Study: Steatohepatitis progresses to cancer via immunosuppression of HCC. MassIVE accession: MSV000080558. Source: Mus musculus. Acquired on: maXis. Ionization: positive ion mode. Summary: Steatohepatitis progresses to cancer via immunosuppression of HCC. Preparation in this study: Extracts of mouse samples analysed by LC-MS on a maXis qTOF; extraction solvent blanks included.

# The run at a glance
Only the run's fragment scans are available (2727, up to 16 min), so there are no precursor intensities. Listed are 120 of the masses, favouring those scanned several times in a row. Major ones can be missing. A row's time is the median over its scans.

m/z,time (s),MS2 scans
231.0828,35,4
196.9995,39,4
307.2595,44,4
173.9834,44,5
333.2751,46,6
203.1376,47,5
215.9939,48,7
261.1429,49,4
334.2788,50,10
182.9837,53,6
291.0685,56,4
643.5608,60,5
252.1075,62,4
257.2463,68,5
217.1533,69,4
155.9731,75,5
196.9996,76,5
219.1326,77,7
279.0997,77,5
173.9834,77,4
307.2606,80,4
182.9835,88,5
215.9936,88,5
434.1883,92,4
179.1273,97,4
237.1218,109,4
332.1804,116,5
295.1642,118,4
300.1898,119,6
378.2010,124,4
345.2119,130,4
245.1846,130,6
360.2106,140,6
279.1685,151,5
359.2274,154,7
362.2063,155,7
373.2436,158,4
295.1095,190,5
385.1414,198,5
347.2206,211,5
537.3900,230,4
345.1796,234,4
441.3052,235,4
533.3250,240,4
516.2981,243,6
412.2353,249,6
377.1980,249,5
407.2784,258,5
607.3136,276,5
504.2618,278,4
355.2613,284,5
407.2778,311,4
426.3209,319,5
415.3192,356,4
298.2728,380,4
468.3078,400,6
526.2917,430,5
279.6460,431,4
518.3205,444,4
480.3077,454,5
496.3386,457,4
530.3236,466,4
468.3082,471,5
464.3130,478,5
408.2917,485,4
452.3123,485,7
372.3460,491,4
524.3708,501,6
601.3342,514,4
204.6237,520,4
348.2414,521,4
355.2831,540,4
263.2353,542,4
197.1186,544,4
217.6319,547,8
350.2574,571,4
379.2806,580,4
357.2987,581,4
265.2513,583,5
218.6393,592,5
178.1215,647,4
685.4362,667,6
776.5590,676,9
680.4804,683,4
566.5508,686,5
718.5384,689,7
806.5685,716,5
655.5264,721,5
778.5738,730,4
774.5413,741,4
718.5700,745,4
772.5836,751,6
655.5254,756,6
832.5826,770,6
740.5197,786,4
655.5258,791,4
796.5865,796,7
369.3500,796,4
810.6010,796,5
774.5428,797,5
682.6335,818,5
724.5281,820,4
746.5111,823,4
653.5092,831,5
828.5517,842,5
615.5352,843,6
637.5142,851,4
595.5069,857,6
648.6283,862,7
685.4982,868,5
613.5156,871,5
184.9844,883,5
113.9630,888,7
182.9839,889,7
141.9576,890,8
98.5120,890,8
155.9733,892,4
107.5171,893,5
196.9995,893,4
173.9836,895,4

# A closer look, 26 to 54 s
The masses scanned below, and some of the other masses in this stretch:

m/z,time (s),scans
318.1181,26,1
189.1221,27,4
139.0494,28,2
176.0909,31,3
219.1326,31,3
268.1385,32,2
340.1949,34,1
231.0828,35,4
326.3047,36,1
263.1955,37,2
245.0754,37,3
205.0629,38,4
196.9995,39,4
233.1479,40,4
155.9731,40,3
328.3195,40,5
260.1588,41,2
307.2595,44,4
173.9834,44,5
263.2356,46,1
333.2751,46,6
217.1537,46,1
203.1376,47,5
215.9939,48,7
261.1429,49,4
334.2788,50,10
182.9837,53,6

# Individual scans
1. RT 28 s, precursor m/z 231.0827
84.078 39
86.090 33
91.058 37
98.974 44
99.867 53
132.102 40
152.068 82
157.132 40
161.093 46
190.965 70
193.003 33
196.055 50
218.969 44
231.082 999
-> Tentative composition C8H16NaO6+. This ion alone may not settle the call.

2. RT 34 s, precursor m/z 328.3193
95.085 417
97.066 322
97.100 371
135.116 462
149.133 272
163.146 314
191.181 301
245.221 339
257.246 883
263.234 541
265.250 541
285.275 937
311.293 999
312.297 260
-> The ion is C20H42NO2+. Estimated probability 0.94.
Peaks:
  m/z 95.085 C7H11+
  m/z 97.066 C6H9O+
  m/z 97.100 C7H13+
  m/z 135.116 C10H15+
  m/z 149.133 C11H17+
  m/z 257.246 C16H33O2+ (C4H9N lost)
  m/z 265.250 C18H33O+
  m/z 285.275 C18H37O2+ (C2H5N lost)
  m/z 311.293 C20H39O2+ (NH3 lost)

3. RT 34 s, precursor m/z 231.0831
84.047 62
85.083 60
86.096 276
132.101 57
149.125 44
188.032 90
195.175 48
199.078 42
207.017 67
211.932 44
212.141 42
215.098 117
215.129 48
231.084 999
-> Not annotated.

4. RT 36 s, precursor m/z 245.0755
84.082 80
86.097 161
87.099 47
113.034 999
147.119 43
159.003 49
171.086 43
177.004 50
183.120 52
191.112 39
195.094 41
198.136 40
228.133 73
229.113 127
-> Ion C9H13N2O6+, likely [M+H]+ of C9H12N2O6; structure open. Estimated probability 0.85.
Peaks:
  m/z 84.082 C5H10N+ (C4H3NO6 lost)
  m/z 113.034 C4H5N2O2+ (C5H8O4 lost)
  m/z 159.003 C4H3N2O5+ (C5H10O lost)

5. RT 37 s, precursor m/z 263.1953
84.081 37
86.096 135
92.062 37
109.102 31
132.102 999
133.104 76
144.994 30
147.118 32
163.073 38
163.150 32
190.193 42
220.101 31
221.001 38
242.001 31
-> Tentative composition C12H27N2O4+. Estimated probability 0.68.
Peaks:
  m/z 86.096 C5H12N+ (C7H15NO4 lost)
  m/z 132.102 C6H14NO2+ (C6H13NO2 lost)

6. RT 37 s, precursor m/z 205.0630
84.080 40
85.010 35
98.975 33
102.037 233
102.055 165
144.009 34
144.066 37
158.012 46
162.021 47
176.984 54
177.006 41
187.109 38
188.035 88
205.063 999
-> Ion C7H13N2O3S+, likely [M+H]+ of C7H12N2O3S; structure open. Estimated probability 0.81.
Peaks:
  m/z 84.080 C5H10N+ (C2H3NO3S lost)
  m/z 85.010 C4H5S+ (C3H8N2O3 lost)
  m/z 102.037 C4H8NS+ (C3H5NO3 lost)
  m/z 102.055 C4H8NO2+ (C3H5NOS lost)
  m/z 144.066 C6H10NO3+ (CH3NS lost)
  m/z 162.021 C5H8NO3S+ (C2H5N lost)
  m/z 188.035 C7H10NO3S+ (NH3 lost)
  m/z 205.063 precursor

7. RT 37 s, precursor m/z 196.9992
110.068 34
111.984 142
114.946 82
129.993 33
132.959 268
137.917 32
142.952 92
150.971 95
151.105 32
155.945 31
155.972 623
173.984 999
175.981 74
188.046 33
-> Reads as inorganic or metal-containing ion. Estimated probability 0.80.

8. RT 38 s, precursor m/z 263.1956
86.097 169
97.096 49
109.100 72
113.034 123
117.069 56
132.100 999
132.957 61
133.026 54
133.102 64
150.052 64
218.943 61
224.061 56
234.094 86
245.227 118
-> Tentative composition C12H27N2O4+. Much of the strong signal is not assigned to this ion.

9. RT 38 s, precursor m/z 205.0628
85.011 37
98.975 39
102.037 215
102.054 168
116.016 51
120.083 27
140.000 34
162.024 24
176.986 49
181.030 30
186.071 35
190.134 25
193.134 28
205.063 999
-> Ion C7H13N2O3S+, likely [M+H]+ of C7H12N2O3S; structure open. Estimated probability 0.82.
Peaks:
  m/z 85.011 C4H5S+ (C3H8N2O3 lost)
  m/z 102.037 C4H8NS+ (C3H5NO3 lost)
  m/z 102.054 C4H8NO2+ (C3H5NOS lost)
  m/z 116.016 C4H6NOS+ (C3H7NO2 lost)
  m/z 205.063 precursor

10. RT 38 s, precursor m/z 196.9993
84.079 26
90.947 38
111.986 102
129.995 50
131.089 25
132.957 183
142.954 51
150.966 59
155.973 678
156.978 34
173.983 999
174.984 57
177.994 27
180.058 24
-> Reads as inorganic or metal-containing ion. Estimated probability 0.80.

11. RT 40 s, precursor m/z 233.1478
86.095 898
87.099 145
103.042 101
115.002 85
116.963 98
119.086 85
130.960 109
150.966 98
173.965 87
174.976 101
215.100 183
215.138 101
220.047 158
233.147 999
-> Ion C10H21N2O4+, likely [M+H]+ of C10H20N2O4; structure open. A better scan would help confirm this. Estimated probability 0.71.
Peaks:
  m/z 86.095 C5H12N+ (C5H9NO4 lost)
  m/z 115.002 C4H3O4+
  m/z 119.086 C9H11+
  m/z 215.138 C10H19N2O3+ (H2O lost)
  m/z 233.147 precursor

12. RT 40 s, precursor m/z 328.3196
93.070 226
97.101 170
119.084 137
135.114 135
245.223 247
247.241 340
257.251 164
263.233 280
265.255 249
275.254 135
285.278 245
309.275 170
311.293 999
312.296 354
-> The ion is C20H42NO2+. Estimated probability 0.97.
Peaks:
  m/z 93.070 C7H9+
  m/z 97.101 C7H13+
  m/z 119.084 C9H11+
  m/z 247.241 C18H31+
  m/z 285.278 C18H37O2+ (C2H5N lost)
  m/z 311.293 C20H39O2+ (NH3 lost)

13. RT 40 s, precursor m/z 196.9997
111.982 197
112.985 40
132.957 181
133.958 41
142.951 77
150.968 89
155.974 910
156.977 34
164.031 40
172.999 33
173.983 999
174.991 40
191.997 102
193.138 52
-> Reads as inorganic or metal-containing ion. Estimated probability 0.80.

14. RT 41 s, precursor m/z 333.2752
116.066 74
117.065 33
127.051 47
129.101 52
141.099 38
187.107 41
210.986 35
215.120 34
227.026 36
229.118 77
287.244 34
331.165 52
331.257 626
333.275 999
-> The ion is C20H38NaO2+. This ion alone may not settle the call.

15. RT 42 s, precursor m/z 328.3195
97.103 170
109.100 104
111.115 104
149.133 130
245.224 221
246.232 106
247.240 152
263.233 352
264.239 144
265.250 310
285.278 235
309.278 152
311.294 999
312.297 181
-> The ion is C20H42NO2+. Estimated probability 0.98.
Peaks:
  m/z 109.100 C8H13+
  m/z 111.115 C8H15+
  m/z 149.133 C11H17+
  m/z 247.240 C18H31+
  m/z 265.250 C18H33O+
  m/z 285.278 C18H37O2+ (C2H5N lost)
  m/z 311.294 C20H39O2+ (NH3 lost)

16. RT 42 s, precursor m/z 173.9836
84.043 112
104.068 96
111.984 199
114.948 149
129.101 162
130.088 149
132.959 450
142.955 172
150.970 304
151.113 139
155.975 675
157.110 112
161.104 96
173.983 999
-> Tentative composition C5H4NO4S+. A better scan would help confirm this.

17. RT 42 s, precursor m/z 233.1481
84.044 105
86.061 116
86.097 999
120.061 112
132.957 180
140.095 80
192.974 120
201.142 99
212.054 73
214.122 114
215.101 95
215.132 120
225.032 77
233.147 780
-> Tentative composition C10H21N2O4+. Estimated probability 0.57.
Peaks:
  m/z 84.044 C4H6NO+ (C6H15NO3 lost)
  m/z 86.061 C4H8NO+ (C6H13NO3 lost)
  m/z 86.097 C5H12N+ (C5H9NO4 lost)
  m/z 233.147 precursor

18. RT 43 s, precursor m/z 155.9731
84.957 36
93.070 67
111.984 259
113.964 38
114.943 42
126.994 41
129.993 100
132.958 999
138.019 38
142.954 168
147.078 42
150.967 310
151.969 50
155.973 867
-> Reads as inorganic or metal-containing ion. Estimated probability 0.80.

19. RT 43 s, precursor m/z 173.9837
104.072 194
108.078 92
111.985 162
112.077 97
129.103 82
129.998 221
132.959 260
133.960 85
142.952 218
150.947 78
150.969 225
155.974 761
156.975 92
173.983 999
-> Tentative composition C5H4NO4S+. A better scan would help confirm this.

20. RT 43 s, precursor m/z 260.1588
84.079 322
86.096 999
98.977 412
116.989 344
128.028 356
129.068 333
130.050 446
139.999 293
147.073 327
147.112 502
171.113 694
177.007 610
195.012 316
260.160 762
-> Tentative composition C11H22N3O4+. A better scan would help confirm this. Much of the strong signal is not assigned to this ion.

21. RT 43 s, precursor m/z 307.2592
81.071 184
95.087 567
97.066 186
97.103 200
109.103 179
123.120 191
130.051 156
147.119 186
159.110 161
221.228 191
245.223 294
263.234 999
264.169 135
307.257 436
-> Tentative composition C18H36NaO2+. This ion alone may not settle the call.

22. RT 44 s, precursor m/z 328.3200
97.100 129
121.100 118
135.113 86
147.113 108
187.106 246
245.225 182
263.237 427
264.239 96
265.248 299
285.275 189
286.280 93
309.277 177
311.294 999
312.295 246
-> The ion is C20H42NO2+. A better scan would help confirm this. Much of the strong signal is not assigned to this ion.

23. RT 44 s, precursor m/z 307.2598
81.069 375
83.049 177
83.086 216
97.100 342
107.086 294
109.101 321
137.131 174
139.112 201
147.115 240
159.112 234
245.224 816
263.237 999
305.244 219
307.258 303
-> Tentative composition C20H35O2+. Estimated probability 0.59. Likely class: Fatty Acyls.
Peaks:
  m/z 81.069 C6H9+
  m/z 83.049 C5H7O+
  m/z 83.086 C6H11+
  m/z 97.100 C7H13+
  m/z 107.086 C8H11+
  m/z 109.101 C8H13+ (C12H22O2 lost)
  m/z 137.131 C10H17+ (C10H18O2 lost)
  m/z 139.112 C9H15O+ (C11H20O lost)
  m/z 147.115 C11H15+ (C9H20O2 lost)
  m/z 245.224 C18H29+ (C2H6O2 lost)
  m/z 263.237 C18H31O+ (C2H4O lost)
  m/z 307.258 precursor

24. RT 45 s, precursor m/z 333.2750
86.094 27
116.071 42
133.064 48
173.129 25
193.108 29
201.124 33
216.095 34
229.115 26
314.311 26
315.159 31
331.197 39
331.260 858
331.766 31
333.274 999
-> The ion is C20H38NaO2+. This ion alone may not settle the call.

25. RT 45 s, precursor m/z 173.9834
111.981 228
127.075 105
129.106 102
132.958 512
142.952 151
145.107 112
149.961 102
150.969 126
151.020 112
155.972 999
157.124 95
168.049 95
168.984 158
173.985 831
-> Tentative composition C5H4NO4S+. A better scan would help confirm this.

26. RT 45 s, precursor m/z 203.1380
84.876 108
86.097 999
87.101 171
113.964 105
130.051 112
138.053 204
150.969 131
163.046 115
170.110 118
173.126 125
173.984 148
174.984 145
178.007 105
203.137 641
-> Ion C9H19N2O3+, likely [M+H]+ of C9H18N2O3; structure open.

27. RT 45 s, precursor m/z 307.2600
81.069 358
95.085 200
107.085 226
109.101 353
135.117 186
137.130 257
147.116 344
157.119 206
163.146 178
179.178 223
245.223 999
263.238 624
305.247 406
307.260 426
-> Tentative composition C20H35O2+. Estimated probability 0.59.
Peaks:
  m/z 81.069 C6H9+
  m/z 95.085 C7H11+
  m/z 107.085 C8H11+
  m/z 109.101 C8H13+ (C12H22O2 lost)
  m/z 135.117 C10H15+ (C10H20O2 lost)
  m/z 147.116 C11H15+ (C9H20O2 lost)
  m/z 163.146 C12H19+ (C8H16O2 lost)
  m/z 179.178 C13H23+ (C7H12O2 lost)
  m/z 245.223 C18H29+ (C2H6O2 lost)
  m/z 307.260 precursor

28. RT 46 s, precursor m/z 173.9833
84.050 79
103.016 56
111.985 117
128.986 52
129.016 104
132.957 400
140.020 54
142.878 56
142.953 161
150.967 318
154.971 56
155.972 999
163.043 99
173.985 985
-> Reads as inorganic or metal-containing ion. Estimated probability 0.80.

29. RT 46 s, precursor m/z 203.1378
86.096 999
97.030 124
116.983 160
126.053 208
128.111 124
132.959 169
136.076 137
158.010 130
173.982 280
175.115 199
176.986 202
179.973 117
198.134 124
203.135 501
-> Low-mass fragments fit 86.096 C5H12N+.

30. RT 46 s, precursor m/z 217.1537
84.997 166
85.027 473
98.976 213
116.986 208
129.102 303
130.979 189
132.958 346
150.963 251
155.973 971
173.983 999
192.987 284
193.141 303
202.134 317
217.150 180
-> The ion is C10H21N2O3+. A better scan would help confirm this. Much of the strong signal is not assigned to this ion.

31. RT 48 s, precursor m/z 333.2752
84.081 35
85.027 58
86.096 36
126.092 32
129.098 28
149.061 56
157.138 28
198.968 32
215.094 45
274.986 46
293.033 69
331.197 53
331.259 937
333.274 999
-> The ion is C20H38NaO2+. This ion alone may not settle the call.

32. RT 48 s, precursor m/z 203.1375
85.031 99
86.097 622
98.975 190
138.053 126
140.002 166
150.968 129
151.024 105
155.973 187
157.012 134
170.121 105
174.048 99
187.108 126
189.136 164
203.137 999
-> The ion is C9H19N2O3+. A better scan would help confirm this.

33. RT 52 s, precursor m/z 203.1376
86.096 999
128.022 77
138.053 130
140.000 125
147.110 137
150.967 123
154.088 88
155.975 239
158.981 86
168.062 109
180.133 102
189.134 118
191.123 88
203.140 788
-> The ion is C9H19N2O3+. A better scan would help confirm this.

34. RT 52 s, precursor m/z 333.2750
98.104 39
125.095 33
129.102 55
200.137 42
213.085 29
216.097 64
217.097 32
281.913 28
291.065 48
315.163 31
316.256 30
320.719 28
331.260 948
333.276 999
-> The ion is C20H38NaO2+. This ion alone may not settle the call.

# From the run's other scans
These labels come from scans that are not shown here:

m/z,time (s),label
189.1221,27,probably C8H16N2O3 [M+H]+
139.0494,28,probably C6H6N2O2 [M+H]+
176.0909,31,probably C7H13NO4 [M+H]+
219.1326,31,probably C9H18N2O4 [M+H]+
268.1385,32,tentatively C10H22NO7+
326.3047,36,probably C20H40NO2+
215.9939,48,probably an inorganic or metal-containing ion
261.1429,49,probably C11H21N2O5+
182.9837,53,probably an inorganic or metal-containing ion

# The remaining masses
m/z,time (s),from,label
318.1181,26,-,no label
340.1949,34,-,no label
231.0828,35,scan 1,tentatively C8H16NaO6+
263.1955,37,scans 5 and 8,tentatively C12H27N2O4+
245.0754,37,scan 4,probably C9H12N2O6 [M+H]+
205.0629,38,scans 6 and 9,probably C7H12N2O3S [M+H]+
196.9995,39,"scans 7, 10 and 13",probably an inorganic or metal-containing ion
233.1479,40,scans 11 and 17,probably C10H20N2O4 [M+H]+
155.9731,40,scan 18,probably an inorganic or metal-containing ion
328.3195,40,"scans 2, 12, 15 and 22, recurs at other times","C20H42NO2+ (perhaps background, or a peak's tail)"
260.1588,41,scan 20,tentatively C11H22N3O4+ (the spectrum may be mixed)
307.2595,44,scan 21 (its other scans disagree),tentatively C18H36NaO2+
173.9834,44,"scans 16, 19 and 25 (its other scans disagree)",tentatively C5H4NO4S+
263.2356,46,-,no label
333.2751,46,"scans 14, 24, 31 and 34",probably C20H38NaO2+
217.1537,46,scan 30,probably C10H21N2O3+ (the spectrum may be mixed)
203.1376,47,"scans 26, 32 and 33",probably C9H18N2O3 [M+H]+
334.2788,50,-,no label